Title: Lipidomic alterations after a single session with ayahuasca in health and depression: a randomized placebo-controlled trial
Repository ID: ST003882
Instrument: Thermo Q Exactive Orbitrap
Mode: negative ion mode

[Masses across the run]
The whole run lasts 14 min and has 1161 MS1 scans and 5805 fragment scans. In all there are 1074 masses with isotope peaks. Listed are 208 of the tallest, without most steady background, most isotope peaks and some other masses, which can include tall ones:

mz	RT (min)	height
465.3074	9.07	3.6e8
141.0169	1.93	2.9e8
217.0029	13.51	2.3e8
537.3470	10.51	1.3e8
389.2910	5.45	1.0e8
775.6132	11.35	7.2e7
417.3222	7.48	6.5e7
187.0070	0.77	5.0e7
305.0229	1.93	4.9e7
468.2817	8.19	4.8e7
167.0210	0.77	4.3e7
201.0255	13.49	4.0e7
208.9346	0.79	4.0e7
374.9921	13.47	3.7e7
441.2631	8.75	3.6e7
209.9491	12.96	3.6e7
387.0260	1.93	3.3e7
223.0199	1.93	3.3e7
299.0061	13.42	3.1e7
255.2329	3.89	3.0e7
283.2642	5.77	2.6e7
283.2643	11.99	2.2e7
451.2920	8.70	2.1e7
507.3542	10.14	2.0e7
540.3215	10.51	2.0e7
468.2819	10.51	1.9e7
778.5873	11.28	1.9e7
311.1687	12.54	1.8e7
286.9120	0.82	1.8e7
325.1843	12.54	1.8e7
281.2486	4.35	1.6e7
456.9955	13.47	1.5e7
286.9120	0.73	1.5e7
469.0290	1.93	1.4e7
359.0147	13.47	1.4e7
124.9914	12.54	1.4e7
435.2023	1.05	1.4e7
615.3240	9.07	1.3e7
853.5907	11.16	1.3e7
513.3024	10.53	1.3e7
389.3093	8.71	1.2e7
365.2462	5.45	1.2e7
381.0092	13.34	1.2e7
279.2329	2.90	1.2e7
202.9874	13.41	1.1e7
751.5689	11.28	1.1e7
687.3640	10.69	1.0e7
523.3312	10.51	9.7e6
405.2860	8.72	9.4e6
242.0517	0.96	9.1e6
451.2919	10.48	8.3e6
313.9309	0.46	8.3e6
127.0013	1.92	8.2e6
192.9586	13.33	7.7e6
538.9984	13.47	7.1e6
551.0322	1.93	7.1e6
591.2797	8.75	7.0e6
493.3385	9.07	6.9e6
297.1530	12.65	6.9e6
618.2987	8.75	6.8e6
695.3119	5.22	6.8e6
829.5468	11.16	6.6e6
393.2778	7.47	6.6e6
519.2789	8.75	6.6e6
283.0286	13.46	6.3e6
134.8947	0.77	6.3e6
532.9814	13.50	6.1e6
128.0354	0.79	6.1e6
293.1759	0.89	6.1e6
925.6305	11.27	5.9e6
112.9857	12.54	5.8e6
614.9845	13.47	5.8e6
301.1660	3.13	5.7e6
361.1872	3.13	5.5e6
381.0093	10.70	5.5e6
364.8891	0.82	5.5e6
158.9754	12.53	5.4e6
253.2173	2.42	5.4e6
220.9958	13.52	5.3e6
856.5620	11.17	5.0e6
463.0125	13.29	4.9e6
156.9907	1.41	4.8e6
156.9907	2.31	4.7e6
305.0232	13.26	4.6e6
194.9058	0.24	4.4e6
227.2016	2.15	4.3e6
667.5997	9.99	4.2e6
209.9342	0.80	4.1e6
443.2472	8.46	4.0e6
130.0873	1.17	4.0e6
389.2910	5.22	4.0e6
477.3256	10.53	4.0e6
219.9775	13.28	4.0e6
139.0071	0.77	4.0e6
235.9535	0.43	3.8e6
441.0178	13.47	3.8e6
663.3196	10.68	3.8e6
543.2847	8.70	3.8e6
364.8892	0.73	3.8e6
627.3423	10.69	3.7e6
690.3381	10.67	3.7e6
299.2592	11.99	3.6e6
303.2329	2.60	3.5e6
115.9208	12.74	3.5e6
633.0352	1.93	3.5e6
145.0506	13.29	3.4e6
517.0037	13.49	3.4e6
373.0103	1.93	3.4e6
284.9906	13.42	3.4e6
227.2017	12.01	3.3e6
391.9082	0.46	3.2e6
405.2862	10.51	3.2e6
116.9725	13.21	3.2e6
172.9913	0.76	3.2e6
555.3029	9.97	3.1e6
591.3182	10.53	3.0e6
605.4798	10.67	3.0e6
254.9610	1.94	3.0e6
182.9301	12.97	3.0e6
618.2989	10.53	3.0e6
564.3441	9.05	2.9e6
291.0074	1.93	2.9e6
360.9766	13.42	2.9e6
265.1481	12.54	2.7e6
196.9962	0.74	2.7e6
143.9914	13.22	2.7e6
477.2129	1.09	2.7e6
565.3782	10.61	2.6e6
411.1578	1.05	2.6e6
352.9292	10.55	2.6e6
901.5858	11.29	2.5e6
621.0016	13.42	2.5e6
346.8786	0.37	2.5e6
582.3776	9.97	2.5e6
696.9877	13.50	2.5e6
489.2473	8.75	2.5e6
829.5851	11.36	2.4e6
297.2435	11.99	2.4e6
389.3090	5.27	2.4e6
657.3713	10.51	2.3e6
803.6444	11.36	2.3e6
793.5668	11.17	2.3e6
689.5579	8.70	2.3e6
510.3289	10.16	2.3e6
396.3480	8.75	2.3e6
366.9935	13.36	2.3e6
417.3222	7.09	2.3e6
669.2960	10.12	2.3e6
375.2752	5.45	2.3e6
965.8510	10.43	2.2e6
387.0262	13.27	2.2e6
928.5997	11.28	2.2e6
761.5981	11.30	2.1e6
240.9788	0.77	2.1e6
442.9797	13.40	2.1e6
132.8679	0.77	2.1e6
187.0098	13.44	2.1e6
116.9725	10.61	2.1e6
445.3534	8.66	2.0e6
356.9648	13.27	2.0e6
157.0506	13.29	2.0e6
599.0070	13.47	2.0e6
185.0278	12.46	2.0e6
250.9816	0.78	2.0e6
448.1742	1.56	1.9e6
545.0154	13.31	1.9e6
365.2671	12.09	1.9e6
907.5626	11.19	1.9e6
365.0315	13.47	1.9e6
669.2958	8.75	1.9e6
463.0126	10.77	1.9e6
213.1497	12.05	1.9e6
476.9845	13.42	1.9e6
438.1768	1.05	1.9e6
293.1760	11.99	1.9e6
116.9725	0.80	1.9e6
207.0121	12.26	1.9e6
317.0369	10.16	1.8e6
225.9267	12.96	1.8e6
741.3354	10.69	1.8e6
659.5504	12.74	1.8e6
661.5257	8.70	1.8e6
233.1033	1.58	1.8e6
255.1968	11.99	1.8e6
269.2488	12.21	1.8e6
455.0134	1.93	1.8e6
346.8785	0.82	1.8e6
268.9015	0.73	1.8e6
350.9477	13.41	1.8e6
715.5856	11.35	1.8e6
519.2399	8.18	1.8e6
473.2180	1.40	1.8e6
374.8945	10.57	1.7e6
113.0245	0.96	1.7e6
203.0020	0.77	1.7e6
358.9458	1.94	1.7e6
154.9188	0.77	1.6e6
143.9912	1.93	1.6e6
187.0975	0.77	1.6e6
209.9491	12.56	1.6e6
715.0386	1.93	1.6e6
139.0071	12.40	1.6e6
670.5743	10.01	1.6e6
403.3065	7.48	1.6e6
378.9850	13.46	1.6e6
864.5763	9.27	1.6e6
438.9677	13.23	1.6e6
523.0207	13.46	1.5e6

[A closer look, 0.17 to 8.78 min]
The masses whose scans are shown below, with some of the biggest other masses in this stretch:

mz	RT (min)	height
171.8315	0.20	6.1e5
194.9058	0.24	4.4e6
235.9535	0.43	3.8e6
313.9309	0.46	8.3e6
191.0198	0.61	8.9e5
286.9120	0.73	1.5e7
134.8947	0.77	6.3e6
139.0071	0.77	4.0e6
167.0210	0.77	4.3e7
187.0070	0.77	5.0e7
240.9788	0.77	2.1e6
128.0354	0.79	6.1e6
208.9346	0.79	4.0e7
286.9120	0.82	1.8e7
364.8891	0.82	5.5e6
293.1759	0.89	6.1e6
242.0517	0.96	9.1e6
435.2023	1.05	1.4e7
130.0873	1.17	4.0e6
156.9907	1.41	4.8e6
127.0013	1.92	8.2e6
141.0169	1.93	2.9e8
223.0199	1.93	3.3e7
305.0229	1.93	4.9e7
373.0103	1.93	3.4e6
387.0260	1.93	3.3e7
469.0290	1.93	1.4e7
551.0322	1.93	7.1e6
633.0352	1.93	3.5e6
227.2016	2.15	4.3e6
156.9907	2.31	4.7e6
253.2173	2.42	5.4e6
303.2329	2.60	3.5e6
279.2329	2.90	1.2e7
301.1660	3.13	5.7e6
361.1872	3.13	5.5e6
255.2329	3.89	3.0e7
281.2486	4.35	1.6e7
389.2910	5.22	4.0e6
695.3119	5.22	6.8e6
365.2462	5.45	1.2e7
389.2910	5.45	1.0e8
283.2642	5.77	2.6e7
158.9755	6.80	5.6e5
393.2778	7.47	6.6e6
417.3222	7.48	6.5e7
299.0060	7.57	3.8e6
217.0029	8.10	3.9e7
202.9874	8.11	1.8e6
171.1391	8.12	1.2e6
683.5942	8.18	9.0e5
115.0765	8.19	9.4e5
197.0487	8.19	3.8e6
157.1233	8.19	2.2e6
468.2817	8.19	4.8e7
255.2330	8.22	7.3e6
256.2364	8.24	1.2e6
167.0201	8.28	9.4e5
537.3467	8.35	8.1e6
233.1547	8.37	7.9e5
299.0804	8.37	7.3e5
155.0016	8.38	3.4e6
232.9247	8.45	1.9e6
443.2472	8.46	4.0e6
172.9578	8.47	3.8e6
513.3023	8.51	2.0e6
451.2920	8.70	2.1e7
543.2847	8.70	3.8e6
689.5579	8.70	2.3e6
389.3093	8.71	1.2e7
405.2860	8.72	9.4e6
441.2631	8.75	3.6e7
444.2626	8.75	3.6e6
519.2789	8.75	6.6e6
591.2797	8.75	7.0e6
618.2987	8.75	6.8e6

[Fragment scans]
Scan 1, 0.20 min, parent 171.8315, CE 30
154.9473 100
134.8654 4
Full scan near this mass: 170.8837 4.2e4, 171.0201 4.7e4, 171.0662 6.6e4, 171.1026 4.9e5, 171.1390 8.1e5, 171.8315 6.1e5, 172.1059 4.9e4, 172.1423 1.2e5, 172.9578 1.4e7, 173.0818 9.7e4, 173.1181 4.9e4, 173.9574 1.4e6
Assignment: Likely inorganic or metal-containing ion. The spectrum may be mixed.

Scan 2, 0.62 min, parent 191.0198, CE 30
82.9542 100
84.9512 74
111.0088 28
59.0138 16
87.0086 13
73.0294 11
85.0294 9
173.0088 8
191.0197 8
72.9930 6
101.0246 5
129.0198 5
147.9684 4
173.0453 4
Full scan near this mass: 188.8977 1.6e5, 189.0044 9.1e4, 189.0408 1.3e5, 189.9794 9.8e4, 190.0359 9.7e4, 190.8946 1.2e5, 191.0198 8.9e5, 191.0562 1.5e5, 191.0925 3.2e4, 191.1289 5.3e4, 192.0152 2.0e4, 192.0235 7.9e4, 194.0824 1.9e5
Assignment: Composition C6H7O7-; not identified further. Much of the strong signal is not assigned to this ion.

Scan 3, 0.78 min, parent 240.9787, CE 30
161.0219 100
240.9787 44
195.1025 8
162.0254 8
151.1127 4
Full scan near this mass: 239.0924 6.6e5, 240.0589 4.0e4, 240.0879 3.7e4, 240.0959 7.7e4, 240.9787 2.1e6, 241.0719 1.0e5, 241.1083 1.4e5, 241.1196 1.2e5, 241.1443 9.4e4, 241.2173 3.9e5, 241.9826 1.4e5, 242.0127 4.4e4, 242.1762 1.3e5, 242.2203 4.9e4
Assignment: Tentatively Phenylsulfate, O=S(=O)(O)Oc1ccccc1 (C6H6O4S, [M-H+HCOONa]-). This ion alone may not settle the call.
Fragment ions:
  240.9787: precursor
  161.0219: C7H6NaO3- loss of SO3

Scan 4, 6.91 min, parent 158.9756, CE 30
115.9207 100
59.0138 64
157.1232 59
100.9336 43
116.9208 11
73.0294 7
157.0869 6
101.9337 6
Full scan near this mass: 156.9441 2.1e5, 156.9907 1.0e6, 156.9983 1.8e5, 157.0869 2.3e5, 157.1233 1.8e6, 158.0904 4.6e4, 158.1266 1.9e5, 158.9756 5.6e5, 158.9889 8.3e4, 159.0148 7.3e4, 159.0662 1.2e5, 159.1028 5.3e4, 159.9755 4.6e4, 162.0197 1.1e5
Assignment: Likely inorganic or metal-containing ion.

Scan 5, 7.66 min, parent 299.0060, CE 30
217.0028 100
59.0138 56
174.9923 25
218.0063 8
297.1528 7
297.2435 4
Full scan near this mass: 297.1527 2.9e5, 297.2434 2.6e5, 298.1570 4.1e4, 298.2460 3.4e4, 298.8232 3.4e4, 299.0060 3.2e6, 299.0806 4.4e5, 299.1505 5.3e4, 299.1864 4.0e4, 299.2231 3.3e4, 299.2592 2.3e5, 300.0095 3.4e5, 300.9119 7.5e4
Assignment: Low-mass fragments fit 59.0138 C2H3O2-. Tentative formulas, best first: C9H4FN4O7- 0.17. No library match.

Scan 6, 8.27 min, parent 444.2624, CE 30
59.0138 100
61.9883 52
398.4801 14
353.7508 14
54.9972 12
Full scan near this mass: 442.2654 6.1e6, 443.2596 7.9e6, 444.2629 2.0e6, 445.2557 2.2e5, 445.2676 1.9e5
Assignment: Low-mass fragments fit 59.0138 C2H3O2-. Formula: undetermined. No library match.

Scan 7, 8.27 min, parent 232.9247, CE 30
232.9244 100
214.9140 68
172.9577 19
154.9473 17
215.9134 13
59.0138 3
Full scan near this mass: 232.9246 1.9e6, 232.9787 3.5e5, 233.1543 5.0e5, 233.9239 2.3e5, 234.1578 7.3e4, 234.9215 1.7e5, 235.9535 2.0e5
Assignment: Likely inorganic or metal-containing ion.

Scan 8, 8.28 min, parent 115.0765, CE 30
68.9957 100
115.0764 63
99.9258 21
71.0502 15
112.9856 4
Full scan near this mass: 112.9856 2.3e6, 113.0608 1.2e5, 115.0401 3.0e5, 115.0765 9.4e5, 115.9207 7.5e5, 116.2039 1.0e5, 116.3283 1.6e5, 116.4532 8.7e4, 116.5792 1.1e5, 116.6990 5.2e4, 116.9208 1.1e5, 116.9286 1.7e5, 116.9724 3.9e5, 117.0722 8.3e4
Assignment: C6H11O2-; most likely C6H12O2 as [M-H]-. No structure assigned. Much of the strong signal is not assigned to this ion.

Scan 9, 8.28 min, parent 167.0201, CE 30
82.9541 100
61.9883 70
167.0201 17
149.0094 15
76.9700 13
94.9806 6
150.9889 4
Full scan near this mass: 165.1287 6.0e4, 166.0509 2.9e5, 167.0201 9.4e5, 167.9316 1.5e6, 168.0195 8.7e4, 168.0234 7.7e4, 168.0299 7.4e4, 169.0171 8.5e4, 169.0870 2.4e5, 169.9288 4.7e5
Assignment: Likely magnesium adduct ion: MgC3H10NO3Cl-.

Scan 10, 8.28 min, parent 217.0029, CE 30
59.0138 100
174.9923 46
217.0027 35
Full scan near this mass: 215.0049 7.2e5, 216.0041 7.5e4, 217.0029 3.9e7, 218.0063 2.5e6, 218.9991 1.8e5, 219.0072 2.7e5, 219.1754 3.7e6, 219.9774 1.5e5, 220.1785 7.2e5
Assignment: Mass differences fit C2H2O to 174.9923. Low-mass fragments fit 59.0138 C2H3O2-. Formula: undetermined. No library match.

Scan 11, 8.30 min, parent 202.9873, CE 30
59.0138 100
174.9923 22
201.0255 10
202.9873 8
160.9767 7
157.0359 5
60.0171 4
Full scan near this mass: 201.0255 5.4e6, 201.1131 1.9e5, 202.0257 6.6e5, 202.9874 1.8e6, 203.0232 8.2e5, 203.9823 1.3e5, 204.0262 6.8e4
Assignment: Mass differences fit CO to 174.9923. Low-mass fragments fit 59.0138 C2H3O2-. Formula: undetermined. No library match.

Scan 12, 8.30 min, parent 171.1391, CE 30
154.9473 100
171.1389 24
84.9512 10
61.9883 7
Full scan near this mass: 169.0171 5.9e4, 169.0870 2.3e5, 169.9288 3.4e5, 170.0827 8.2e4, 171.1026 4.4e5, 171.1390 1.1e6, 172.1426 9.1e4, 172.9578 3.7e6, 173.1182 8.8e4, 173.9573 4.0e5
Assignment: C10H19O2-; most likely C10H20O2 as [M-H]-. No structure assigned. Much of the strong signal is not assigned to this ion.

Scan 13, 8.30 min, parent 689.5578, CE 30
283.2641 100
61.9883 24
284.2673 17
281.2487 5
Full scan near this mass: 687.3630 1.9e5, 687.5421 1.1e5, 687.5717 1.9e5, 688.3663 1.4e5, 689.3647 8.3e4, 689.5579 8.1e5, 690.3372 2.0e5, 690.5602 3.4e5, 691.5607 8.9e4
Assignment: Tentative formulas, best first: C40H73N4O5- 0.21. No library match.

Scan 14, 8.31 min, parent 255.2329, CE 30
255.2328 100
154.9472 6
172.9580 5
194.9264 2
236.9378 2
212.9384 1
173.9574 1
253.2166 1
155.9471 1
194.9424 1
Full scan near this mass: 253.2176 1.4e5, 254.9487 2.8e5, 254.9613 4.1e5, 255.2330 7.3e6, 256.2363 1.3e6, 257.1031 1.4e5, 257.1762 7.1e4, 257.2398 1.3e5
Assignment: Composition C16H31O2-; not identified further.

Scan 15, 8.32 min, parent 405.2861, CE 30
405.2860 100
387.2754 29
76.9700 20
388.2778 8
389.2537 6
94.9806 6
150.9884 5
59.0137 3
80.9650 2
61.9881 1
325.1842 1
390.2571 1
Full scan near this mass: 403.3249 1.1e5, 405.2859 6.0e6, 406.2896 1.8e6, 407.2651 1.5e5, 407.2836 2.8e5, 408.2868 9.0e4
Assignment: Mass differences fit H2O to 387.2754. Low-mass fragments fit 59.0137 C2H3O2-. Formula: undetermined. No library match.

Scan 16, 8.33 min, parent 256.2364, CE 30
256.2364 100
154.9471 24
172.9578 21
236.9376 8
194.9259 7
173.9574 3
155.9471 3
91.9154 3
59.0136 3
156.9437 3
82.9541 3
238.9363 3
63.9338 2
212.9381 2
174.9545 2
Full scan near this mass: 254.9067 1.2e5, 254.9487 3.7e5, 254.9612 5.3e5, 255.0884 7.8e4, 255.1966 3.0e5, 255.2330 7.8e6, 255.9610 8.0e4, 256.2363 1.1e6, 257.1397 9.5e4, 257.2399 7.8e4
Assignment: Composition C16H31O2-; not identified further. What was isolated is the M+1 isotope of that ion.

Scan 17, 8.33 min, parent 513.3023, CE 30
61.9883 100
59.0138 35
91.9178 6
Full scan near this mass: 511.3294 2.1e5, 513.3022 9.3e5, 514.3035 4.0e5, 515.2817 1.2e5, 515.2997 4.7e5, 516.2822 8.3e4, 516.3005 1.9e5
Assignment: Low-mass fragments fit 59.0138 C2H3O2-. Tentative formulas, best first: C22H45N2O11- 0.28. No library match.

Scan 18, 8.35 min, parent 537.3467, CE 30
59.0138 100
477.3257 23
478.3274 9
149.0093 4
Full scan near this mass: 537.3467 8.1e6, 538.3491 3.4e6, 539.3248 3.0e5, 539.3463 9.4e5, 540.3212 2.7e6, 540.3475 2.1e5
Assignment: Mass differences fit C2H4O2 to 477.3257. Low-mass fragments fit 59.0138 C2H3O2-. Formula: undetermined. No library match.

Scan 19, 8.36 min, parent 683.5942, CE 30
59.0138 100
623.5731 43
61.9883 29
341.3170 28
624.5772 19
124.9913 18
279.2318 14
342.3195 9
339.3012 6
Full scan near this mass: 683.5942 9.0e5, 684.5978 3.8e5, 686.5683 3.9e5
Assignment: Mass differences fit C2H4O2 to 623.5731. Tentative formulas, best first: C40H79N2O6- 0.69. Assuming C40H79N2O6-: assigned product ions: 623.5731 C38H75N2O4-, 341.3170 C20H41N2O2-, 339.3012 C20H39N2O2-, 59.0138 C2H3O2-. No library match.

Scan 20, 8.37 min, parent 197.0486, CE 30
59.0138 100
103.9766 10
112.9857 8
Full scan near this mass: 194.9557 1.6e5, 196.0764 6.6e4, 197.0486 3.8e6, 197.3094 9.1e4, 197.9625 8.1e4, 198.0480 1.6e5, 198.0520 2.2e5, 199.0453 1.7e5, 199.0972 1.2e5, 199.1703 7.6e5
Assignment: Low-mass fragments fit 59.0138 C2H3O2-. Tentative formulas, best first: C6H13O5S- 0.82. If right, neutral C6H14O5S, [M-H]-. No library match.

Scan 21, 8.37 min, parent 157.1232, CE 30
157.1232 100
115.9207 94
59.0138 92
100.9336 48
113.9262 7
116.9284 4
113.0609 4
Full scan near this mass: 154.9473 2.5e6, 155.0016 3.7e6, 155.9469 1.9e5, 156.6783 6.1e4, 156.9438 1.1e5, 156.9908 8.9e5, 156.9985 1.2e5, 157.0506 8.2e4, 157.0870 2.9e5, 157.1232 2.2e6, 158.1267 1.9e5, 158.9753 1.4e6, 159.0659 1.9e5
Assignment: C9H17O2-; most likely C9H18O2 as [M-H]-. No structure assigned.

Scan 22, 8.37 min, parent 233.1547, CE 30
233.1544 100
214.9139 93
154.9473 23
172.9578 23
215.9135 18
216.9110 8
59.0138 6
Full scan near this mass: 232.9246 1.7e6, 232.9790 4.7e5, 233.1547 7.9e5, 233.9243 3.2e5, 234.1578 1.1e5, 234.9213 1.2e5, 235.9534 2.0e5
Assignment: Likely inorganic or metal-containing ion. The spectrum may be mixed.

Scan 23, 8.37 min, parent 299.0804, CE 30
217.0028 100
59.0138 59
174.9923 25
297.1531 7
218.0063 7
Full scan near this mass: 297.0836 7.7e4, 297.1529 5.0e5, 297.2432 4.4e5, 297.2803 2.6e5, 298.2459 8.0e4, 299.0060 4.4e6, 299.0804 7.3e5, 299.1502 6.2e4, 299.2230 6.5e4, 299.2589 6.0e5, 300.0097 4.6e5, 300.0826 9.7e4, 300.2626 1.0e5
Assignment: Tentative formulas, best first: C10H19O8S- 0.75. Assuming C10H19O8S-: assigned ions: 217.0028 C4H9O8S-, 174.9923 C2H7O7S-, 59.0138 C2H3O2-. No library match. The spectrum may be mixed.

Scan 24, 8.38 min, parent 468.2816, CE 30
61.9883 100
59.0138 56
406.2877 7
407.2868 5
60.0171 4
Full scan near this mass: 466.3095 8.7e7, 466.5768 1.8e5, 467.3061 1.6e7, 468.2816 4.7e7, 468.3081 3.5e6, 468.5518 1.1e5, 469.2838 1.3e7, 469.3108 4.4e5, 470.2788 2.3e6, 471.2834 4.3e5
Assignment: Low-mass fragments fit 59.0138 C2H3O2-. Tentative formulas, best first: C21H42NO10- 0.79. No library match.

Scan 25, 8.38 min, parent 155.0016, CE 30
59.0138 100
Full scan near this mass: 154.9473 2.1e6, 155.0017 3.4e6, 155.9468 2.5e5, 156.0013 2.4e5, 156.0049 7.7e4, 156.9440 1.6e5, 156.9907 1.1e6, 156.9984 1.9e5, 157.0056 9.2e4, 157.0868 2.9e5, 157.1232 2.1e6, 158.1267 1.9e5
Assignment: Low-mass fragments fit 59.0138 C2H3O2-. Tentative formulas, best first: C3H7O5S- 0.61. If right, neutral C3H8O5S, [M-H]-. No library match.

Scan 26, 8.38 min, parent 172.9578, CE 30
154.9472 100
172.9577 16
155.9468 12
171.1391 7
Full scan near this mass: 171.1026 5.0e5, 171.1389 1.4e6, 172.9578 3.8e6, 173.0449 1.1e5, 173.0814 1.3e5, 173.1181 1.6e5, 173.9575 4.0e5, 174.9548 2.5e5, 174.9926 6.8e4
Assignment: Mass differences fit H2O to 154.9472. Tentative formulas, best first: C5H2ClN2OS- 0.41. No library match.

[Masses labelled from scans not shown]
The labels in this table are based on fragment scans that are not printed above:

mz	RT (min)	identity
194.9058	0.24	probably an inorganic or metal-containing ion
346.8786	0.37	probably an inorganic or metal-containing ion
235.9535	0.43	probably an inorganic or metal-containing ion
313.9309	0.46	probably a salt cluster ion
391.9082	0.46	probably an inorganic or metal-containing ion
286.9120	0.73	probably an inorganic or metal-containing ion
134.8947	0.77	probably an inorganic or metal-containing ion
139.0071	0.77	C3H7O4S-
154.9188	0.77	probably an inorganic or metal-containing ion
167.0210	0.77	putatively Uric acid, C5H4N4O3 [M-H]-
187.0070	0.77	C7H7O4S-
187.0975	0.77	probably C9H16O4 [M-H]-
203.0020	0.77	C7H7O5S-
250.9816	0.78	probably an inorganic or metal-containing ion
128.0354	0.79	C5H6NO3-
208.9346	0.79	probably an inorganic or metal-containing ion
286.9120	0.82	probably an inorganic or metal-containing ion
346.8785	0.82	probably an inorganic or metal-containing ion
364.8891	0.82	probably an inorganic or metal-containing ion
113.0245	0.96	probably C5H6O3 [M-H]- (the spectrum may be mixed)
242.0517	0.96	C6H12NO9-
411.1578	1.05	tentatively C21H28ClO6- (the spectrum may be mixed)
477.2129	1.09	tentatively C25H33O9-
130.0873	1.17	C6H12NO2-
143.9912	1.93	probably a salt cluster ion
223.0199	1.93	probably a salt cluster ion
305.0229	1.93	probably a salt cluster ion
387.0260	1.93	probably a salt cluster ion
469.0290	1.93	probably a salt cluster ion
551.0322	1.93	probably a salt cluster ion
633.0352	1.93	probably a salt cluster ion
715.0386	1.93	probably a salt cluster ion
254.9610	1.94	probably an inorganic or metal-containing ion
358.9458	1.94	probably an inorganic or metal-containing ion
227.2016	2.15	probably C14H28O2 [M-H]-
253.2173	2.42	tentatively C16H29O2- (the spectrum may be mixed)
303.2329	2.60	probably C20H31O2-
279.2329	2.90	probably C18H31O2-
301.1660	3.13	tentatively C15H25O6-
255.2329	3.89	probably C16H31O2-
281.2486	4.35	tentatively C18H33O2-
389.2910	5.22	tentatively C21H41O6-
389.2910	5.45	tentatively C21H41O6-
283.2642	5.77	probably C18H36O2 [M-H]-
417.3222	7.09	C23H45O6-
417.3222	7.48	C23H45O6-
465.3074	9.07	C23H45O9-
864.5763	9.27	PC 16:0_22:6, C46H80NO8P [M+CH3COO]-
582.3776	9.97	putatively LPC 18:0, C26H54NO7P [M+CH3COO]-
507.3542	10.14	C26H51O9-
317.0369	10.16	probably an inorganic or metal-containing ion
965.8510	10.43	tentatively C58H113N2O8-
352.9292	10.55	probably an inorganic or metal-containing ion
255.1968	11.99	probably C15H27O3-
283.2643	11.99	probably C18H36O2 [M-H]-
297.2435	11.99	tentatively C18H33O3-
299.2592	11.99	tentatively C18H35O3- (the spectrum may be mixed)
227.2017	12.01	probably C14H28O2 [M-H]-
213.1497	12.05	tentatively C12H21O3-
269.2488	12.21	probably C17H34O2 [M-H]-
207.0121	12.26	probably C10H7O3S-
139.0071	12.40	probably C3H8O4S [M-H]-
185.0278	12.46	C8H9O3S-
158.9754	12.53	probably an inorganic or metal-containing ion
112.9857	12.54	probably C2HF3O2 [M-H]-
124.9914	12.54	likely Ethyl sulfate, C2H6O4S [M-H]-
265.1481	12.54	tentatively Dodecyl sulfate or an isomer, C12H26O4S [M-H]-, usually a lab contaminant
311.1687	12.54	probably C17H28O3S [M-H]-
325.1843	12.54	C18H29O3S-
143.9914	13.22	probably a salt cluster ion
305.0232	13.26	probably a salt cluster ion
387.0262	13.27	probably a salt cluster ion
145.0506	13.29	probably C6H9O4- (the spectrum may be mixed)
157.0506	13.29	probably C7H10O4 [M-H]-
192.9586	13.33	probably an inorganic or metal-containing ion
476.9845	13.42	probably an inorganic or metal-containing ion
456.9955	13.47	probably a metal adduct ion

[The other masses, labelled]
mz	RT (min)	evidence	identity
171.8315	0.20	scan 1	probably an inorganic or metal-containing ion
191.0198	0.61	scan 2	probably C6H7O7- (the spectrum may be mixed)
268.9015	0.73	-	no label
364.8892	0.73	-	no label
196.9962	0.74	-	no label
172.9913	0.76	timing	probably [M-H]- of the molecule that gives 240.9788 (tentatively Phenylsulfate)
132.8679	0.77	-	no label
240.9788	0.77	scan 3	tentatively Phenylsulfate, C6H6O4S [M-H+HCOONa]-
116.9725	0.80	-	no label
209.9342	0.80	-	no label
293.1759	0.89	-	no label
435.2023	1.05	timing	probably [M+CH3COO]- of the molecule that gives 411.1578 (tentatively C21H28O6)
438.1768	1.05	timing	probably [M+NO3]- of the molecule that gives 411.1578 (tentatively C21H28O6)
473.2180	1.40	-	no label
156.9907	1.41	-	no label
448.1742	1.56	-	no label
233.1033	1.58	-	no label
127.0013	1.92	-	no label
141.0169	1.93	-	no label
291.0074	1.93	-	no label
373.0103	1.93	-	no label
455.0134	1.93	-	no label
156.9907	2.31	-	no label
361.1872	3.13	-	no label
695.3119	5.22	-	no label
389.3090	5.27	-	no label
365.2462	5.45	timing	probably [M+Cl]- of the molecule that gives 389.2910 (tentatively C19H38O4)
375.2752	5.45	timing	probably [M+HCOO]- of the molecule that gives 389.2910 (tentatively C19H38O4)
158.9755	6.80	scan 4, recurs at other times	probably an inorganic or metal-containing ion (perhaps background, or a peak's tail)
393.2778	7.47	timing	probably [M+Cl]- of the molecule that gives 417.3222 (C21H42O4)
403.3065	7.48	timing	probably [M+HCOO]- of the molecule that gives 417.3222 (C21H42O4)
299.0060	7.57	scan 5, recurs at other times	no label (perhaps background, or a peak's tail)
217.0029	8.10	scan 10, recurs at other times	no label (perhaps background, or a peak's tail)
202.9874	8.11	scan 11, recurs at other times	no label (perhaps background, or a peak's tail)
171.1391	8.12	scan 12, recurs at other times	probably C10H20O2 [M-H]- (the spectrum may be mixed) (perhaps background, or a peak's tail)
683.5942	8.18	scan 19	no label
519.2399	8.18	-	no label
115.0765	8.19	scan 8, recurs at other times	probably C6H12O2 [M-H]- (the spectrum may be mixed) (perhaps background, or a peak's tail)
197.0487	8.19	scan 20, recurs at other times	no label (perhaps background, or a peak's tail)
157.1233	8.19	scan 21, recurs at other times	probably C9H18O2 [M-H]- (perhaps background, or a peak's tail)
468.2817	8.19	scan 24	no label
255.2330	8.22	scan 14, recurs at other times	probably C16H31O2- (perhaps background, or a peak's tail)
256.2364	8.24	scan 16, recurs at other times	perhaps an isotope peak of C16H31O2- (perhaps background, or a peak's tail)
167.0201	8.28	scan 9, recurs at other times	probably a magnesium adduct ion (perhaps background, or a peak's tail)
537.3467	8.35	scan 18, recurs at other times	no label (perhaps background, or a peak's tail)
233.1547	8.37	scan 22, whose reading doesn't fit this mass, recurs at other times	no label (perhaps background, or a peak's tail)
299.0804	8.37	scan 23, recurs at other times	no label (perhaps background, or a peak's tail)
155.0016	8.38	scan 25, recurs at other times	no label (perhaps background, or a peak's tail)
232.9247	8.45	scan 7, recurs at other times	probably an inorganic or metal-containing ion (perhaps background, or a peak's tail)
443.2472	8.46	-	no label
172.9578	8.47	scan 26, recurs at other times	no label (perhaps background, or a peak's tail)
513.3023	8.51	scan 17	no label
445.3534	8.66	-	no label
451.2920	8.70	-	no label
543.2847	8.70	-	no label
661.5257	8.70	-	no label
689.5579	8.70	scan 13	no label
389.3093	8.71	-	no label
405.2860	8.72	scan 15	no label
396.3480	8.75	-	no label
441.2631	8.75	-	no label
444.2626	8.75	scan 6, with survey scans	probably an isotope peak of 441.2631
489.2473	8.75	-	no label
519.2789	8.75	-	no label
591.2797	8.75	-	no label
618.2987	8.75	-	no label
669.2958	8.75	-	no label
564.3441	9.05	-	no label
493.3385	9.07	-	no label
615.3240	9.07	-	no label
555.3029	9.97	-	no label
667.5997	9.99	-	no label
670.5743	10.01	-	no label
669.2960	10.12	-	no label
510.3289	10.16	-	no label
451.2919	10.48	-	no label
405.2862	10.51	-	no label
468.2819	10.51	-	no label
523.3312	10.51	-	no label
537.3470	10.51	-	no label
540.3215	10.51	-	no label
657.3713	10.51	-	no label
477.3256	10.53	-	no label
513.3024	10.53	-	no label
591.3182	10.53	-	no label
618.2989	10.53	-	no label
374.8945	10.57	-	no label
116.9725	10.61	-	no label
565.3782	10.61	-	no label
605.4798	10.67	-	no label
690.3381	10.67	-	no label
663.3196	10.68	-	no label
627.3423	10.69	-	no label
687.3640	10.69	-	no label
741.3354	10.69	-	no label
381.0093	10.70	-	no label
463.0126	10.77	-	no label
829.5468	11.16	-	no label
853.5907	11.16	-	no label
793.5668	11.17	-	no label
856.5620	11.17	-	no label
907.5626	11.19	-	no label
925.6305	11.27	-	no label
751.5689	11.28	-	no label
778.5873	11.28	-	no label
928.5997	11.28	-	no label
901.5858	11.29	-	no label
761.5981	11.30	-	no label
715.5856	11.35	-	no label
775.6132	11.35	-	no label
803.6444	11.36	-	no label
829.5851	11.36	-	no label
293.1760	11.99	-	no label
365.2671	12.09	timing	probably [M-H+CH3COONa]- of the molecule that gives 283.2643 (C18H36O2)
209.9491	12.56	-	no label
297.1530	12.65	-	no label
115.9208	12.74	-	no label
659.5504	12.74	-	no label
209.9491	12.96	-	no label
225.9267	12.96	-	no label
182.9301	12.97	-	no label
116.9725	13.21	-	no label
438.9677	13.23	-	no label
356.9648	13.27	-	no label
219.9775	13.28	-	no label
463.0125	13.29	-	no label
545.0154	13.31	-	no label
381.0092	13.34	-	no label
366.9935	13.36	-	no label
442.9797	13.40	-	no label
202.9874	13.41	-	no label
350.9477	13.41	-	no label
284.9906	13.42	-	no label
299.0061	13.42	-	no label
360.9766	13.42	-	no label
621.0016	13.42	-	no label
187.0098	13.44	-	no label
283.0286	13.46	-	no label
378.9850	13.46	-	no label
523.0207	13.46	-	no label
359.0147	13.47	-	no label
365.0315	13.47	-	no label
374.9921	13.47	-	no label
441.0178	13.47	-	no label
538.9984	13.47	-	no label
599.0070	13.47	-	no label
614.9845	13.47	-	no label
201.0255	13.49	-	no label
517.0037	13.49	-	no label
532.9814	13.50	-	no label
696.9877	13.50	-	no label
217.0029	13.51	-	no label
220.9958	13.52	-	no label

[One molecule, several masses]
- At 0.77 min, 2 masses probably come from one molecule, tentatively Phenylsulfate (C6H6O4S): 240.9788 [M-H+HCOONa]- and 172.9913 [M-H]-.
- At 1.05 min, 3 masses probably come from one molecule, C21H28O6: 411.1578 [M+Cl]-, 435.2023 [M+CH3COO]- and 438.1768 [M+NO3]-.
- At 5.45 min, 3 masses probably come from one molecule, C19H38O4: 389.2910 [M+CH3COO]-, 375.2752 [M+HCOO]- and 365.2462 [M+Cl]-.
- At 7.48 min, 3 masses probably come from one molecule, C21H42O4: 417.3222 [M+CH3COO]-, 403.3065 [M+HCOO]- and 393.2778 [M+Cl]-.
- At 11.99 min, 2 masses probably come from one molecule, C18H36O2: 283.2643 [M-H]- and 365.2671 [M-H+CH3COONa]-.